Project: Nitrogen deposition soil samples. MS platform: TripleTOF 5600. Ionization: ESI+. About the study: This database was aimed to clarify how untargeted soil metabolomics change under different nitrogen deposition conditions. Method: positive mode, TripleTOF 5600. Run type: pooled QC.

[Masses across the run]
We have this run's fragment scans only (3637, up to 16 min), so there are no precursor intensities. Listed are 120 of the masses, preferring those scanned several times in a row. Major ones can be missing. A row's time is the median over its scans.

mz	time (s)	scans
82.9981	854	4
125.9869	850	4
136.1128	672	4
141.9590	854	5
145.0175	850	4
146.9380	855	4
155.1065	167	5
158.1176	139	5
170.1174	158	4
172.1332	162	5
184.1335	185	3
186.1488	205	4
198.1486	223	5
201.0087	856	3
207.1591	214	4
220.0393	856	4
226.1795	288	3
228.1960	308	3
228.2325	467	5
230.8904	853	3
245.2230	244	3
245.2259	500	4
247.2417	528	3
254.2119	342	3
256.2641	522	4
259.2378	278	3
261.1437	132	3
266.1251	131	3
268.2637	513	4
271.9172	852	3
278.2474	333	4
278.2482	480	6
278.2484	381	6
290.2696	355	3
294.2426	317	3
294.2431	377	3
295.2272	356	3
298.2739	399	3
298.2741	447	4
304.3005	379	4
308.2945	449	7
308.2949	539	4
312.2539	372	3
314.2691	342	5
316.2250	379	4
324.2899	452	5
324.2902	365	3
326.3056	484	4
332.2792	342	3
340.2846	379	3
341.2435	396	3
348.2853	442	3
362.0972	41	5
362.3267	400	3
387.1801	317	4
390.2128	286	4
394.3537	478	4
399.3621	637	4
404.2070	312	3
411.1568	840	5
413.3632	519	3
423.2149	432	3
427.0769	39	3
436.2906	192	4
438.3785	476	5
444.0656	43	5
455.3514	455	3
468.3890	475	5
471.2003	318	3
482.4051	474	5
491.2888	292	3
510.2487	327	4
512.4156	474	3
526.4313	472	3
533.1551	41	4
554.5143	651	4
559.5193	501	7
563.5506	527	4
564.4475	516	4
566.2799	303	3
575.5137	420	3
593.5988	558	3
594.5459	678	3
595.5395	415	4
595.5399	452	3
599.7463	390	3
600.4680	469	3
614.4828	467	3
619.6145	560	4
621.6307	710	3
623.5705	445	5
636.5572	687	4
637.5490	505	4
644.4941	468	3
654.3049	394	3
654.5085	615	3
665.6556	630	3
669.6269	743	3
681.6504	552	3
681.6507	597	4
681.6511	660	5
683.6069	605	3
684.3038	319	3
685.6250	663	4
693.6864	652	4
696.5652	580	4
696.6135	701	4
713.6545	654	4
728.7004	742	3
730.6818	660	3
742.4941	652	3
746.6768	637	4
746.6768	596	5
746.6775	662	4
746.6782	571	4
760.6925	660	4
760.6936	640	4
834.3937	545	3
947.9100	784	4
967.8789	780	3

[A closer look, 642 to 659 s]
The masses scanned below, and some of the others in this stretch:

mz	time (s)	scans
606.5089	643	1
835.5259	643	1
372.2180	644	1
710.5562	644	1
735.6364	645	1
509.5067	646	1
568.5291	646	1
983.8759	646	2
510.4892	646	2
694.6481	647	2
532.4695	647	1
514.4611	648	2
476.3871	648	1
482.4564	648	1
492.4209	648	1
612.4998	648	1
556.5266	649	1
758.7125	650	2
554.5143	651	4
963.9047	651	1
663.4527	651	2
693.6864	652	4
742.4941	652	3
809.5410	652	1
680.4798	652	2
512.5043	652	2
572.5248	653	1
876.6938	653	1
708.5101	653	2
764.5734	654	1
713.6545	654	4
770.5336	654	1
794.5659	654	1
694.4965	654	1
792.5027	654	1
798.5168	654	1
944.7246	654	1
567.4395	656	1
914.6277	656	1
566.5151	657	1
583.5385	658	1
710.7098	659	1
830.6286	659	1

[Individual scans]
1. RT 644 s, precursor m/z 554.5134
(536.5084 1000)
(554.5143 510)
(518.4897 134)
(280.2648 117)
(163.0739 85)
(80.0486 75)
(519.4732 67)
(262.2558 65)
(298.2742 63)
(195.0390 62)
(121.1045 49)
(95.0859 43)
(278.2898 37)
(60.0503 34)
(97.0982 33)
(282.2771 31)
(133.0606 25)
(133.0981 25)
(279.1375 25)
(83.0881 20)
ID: C34H68NO4+; most likely C34H67NO4 as [M+H]+. No structure assigned. This scan alone may not settle the call. Confidence 0.92.
Fragment ions: m/z 554.5143 precursor | m/z 536.5084 C34H66NO3+ | m/z 518.4897 C34H64NO2+ | m/z 298.2742 C18H36NO2+ | m/z 280.2648 C18H34NO+ | m/z 95.0859 C7H11+ | m/z 80.0486 C5H6N+

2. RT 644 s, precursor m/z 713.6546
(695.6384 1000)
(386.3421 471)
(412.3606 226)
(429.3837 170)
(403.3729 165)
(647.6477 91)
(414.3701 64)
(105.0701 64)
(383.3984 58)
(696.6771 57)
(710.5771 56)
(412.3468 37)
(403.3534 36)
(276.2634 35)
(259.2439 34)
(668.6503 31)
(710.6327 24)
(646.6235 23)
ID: Best ion formula, uncertain: C46H85N2O3+.

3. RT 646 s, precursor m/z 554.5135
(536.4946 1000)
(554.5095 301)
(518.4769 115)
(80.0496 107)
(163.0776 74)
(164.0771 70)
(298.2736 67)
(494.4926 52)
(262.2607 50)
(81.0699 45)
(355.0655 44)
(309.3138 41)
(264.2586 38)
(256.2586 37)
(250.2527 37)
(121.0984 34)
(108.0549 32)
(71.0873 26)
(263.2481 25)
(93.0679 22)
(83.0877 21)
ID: Best ion formula, uncertain: C34H68NO4+.

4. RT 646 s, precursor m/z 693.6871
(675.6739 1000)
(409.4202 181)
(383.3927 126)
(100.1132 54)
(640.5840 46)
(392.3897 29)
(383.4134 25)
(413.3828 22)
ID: C44H89N2O3+; most likely C44H88N2O3 as [M+H]+. No structure assigned. Confidence 0.89.
Fragment ions: m/z 675.6739 C44H87N2O2+ | m/z 100.1132 C6H14N+

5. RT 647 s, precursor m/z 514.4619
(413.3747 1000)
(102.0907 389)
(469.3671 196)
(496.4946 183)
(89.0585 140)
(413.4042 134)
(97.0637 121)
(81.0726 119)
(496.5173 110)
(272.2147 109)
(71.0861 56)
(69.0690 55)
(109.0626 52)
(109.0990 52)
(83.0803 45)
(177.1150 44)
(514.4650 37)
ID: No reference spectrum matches. No formula scored well. Low-mass fragments fit 71.0861 C5H11+, 69.0690 C5H9+.

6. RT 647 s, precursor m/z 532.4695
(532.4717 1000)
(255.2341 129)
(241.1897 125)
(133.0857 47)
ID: Likely the lipid Cer 32:1;O2 (C32H63NO3, [M+Na]+). This ion alone may not settle the call. Confidence 0.79.
Fragment ions: m/z 532.4717 precursor | m/z 255.2341 C16H31O2+

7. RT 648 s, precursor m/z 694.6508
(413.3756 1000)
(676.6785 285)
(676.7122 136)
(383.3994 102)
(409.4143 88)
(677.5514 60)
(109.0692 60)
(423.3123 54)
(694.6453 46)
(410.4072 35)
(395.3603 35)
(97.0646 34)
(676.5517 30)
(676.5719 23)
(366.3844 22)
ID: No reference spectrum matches. Ranked ion formulas (unconfirmed): C47H84NO2+ 0.19.

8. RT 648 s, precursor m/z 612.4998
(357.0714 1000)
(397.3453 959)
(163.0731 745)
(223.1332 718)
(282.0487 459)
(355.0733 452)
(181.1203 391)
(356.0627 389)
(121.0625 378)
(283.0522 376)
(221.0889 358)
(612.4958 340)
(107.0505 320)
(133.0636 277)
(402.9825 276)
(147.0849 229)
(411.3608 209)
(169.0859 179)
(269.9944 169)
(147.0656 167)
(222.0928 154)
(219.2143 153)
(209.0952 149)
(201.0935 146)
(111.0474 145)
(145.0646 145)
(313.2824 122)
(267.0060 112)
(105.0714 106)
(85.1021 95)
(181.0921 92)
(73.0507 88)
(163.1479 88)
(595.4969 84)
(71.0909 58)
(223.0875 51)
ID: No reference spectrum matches. No formula scored well. Low-mass fragments fit 163.1479 C12H19+, 107.0505 C7H7O+, 85.1021 C6H13+.

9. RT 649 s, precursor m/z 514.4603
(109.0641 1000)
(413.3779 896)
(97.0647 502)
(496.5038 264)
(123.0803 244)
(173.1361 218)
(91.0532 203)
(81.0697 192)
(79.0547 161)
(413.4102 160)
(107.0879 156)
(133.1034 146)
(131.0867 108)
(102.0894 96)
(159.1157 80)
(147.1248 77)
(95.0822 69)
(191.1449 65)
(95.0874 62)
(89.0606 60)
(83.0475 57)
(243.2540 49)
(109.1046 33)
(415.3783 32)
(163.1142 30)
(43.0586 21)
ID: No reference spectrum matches. Ranked ion formulas (unconfirmed): C34H60NO2+ 0.66. The first would be C34H59NO2 as [M+H]+. Under C34H60NO2+: assigned product ions: 413.3779 C29H49O+, 159.1157 C12H15+, 131.0867 C10H11+, 123.0803 C8H11O+, 109.0641 C7H9O+, 97.0647 C6H9O+, 91.0532 C7H7+, 81.0697 C6H9+, 79.0547 C6H7+.

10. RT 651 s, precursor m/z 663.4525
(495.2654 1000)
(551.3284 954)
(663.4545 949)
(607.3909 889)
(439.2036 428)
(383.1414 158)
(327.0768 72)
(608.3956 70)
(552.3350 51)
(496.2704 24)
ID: [M+H]+, C42H63O4P, c1(OP(=O)(Oc2ccc(C(C)(C)C)cc2C(C)(C)C)Oc2ccc(C(C)(C)C)cc2C(C)(C)C)ccc(C(C)(C)C)cc1C(C)(C)C, Tris(2,4-di-tert-butylphenyl)phosphate [level 2]. Belongs to Organic acids and derivatives / Organic phosphoric acids and derivatives.
Fragment ions: m/z 663.4545 precursor | m/z 607.3909 C38H56O4P+ | m/z 551.3284 C34H48O4P+ | m/z 495.2654 C30H40O4P+ | m/z 439.2036 C26H32O4P+ | m/z 383.1414 C22H24O4P+

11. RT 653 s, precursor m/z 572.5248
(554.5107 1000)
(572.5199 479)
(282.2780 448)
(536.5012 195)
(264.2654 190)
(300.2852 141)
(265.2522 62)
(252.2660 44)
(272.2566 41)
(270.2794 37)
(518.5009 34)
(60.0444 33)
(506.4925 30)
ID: A weak lead: Cer 34:0;O4, C34H69NO5, [M+H]+. Confidence 0.56.
Fragment ions: m/z 572.5199 precursor | m/z 554.5107 C34H68NO4+ | m/z 536.5012 C34H66NO3+ | m/z 282.2780 C18H36NO+ | m/z 272.2566 C16H34NO2+ | m/z 265.2522 C18H33O+

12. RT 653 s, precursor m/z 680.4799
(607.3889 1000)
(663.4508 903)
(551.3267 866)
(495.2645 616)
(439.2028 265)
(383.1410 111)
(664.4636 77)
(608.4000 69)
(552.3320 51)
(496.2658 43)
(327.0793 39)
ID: Appears at about the same time as scan 10, and together they fit one molecule, C42H63O4P, as [M+H]+ there and [M+NH4]+ here. Likely Tris(2,4-di-tert-butylphenyl)phosphate, CC(C)(C)c1ccc(OP(=O)(Oc2ccc(C(C)(C)C)cc2C(C)(C)C)Oc2ccc(C(C)(C)C)cc2C(C)(C)C)c(C(C)(C)C)c1 (C42H63O4P, [M+NH4]+). Confidence 0.72. Likely class: Organic phosphoric acids and derivatives.
Ranked candidates for C42H63O4P [M+NH4]+: Tris(2,4-di-tert-butylphenyl)phosphate, CC(C)(C)c1ccc(OP(=O)(Oc2ccc(C(C)(C)C)cc2C(C)(C)C)Oc2ccc(C(C)(C)C)cc2C(C)(C)C)c(C(C)(C)C)c1, p=0.72 | tris(3,5-ditert-butylphenyl) phosphate, CC(C)(C)c1cc(OP(=O)(Oc2cc(C(C)(C)C)cc(C(C)(C)C)c2)Oc2cc(C(C)(C)C)cc(C(C)(C)C)c2)cc(C(C)(C)C)c1, p=0.04 | not listed, p=0.24
Fragment ions: m/z 663.4508 C42H64O4P+ | m/z 607.3889 C38H56O4P+ | m/z 551.3267 C34H48O4P+ | m/z 495.2645 C30H40O4P+ | m/z 439.2028 C26H32O4P+ | m/z 383.1410 C22H24O4P+

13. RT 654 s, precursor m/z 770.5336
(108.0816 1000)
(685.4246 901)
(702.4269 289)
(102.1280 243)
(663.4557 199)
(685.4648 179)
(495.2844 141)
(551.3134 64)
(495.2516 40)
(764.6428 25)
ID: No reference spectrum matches. No formula scored well. Low-mass fragments fit 108.0816 C7H10N+, 102.1280 C6H16N+.

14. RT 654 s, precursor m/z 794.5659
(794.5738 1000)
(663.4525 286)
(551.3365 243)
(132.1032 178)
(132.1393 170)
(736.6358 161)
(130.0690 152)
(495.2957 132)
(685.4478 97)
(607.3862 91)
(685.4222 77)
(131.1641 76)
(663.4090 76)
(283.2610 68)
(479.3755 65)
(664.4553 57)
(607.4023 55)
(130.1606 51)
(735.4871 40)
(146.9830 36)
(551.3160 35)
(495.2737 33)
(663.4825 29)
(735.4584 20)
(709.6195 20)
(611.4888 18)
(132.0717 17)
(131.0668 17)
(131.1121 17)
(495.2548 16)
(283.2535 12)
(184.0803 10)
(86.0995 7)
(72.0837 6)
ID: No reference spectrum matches. No formula scored well. Low-mass fragments fit 132.1393 C7H18NO+, 132.1032 C6H14NO2+.

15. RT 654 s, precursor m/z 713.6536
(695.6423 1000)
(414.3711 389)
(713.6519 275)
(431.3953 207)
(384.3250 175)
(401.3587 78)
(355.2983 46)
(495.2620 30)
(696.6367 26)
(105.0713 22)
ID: Best ion formula, uncertain: C46H85N2O3+. Confidence 0.65.
Fragment ions: m/z 713.6519 precursor | m/z 695.6423 C46H83N2O2+ | m/z 414.3711 C28H48NO+ | m/z 384.3250 C26H42NO+

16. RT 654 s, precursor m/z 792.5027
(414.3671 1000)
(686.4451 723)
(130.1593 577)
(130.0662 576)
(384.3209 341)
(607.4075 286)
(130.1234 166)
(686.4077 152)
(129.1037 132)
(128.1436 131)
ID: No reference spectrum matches. No formula scored well. Low-mass fragments fit 130.1593 C8H20N+, 130.1234 C7H16NO+, 130.0662 C9H8N+, 128.1436 C8H18N+. Commonly read as 130.0662 (indole methylene), though other structures fit.

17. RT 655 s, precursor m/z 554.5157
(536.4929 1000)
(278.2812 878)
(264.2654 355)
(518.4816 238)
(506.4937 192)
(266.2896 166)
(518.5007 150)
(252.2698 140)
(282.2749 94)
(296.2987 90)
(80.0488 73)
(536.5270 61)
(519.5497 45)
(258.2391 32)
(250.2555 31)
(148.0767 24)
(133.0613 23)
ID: Appears at about the same time as scan 11, and together they fit one molecule, C34H69NO5, as [M+H]+ there and [M+H-H2O]+ here. The ion is then C34H68NO4+.

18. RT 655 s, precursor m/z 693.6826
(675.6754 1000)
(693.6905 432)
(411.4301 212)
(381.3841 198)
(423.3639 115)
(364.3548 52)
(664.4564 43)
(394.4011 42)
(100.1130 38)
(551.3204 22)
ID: Best ion formula, uncertain: C44H89N2O3+. Confidence 0.68.
Fragment ions: m/z 693.6905 precursor | m/z 675.6754 C44H87N2O2+ | m/z 411.4301 C26H55N2O+ | m/z 381.3841 C24H49N2O+

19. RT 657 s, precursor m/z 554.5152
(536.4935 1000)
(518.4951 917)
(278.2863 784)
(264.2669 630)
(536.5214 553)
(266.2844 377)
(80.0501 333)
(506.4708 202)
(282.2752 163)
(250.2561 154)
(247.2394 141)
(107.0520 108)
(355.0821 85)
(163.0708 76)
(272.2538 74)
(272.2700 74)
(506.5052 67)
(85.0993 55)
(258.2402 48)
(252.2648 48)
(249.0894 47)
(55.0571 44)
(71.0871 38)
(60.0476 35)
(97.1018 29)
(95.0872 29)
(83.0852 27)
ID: Elutes with scan 11, and the two masses fit one molecule, C34H69NO5, as [M+H]+ there and [M+H-H2O]+ here. That would make the ion C34H68NO4+.
Fragment ions: m/z 518.4951 C34H64NO2+ | m/z 278.2863 C19H36N+ | m/z 266.2844 C18H36N+ | m/z 264.2669 C18H34N+ | m/z 80.0501 C5H6N+

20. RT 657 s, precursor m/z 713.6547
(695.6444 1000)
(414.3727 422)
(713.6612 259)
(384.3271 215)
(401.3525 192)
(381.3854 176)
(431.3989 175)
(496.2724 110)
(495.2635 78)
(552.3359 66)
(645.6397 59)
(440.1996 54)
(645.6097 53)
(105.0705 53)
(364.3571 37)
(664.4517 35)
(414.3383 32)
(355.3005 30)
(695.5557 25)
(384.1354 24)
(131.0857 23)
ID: Best ion formula, uncertain: C46H85N2O3+. Confidence 0.65.
Fragment ions: m/z 713.6612 precursor | m/z 695.6444 C46H83N2O2+ | m/z 645.6097 C45H77N2+ | m/z 431.3989 C28H51N2O+ | m/z 414.3727 C28H48NO+ | m/z 401.3525 C26H45N2O+ | m/z 384.3271 C26H42NO+ | m/z 381.3854 C24H49N2O+ | m/z 105.0705 C8H9+

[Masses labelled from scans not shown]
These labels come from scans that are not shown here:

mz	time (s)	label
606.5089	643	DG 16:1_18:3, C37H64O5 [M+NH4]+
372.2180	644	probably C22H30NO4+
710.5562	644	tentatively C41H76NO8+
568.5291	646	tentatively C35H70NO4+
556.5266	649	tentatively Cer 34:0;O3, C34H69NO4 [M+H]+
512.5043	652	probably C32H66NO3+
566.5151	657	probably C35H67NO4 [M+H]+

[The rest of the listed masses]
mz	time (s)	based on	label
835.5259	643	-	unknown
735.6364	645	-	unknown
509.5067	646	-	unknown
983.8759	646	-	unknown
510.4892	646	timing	probably [M+H]+ of the molecule that gives 532.4695 (likely Cer 32:1;O2)
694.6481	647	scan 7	unknown
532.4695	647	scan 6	likely Cer 32:1;O2, C32H63NO3 [M+Na]+
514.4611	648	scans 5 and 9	unknown
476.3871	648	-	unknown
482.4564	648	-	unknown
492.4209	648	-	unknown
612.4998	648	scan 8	unknown
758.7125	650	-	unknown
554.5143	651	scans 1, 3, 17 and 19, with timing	probably [M+H-H2O]+ of the molecule that gives 572.5248 (tentatively Cer 34:0;O4)
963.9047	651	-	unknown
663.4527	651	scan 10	putatively Tris(2,4-di-tert-butylphenyl)phosphate, C42H63O4P [M+H]+, usually a lab contaminant
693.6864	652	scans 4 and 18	probably C44H88N2O3 [M+H]+
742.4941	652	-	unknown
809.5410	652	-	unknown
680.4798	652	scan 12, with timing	probably [M+NH4]+ of the molecule that gives 663.4527 (putatively Tris(2,4-di-tert-butylphenyl)phosphate), usually a lab contaminant
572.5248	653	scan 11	tentatively Cer 34:0;O4, C34H69NO5 [M+H]+
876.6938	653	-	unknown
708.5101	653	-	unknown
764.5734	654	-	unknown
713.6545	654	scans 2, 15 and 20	tentatively C46H85N2O3+
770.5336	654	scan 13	unknown
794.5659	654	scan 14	unknown
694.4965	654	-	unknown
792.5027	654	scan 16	unknown
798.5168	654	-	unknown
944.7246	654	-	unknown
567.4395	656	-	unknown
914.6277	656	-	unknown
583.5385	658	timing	probably [M+NH4]+ of the molecule that gives 566.5151 (C35H67NO4)
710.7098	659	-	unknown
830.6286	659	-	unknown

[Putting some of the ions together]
- At 647 s, 2 masses probably come from one molecule, likely Cer 32:1;O2 (C32H63NO3): 532.4695 [M+Na]+ and 510.4892 [M+H]+.
- At 651 s, 2 masses probably come from one molecule, putatively Tris(2,4-di-tert-butylphenyl)phosphate (C42H63O4P), usually a lab contaminant: 663.4527 [M+H]+ and 680.4798 [M+NH4]+.
- At 653 s, 2 masses probably come from one molecule, tentatively Cer 34:0;O4 (C34H69NO5): 572.5248 [M+H]+ and 554.5143 [M+H-H2O]+.
- At 657 s, 2 masses probably come from one molecule, C35H67NO4: 566.5151 [M+H]+ and 583.5385 [M+NH4]+.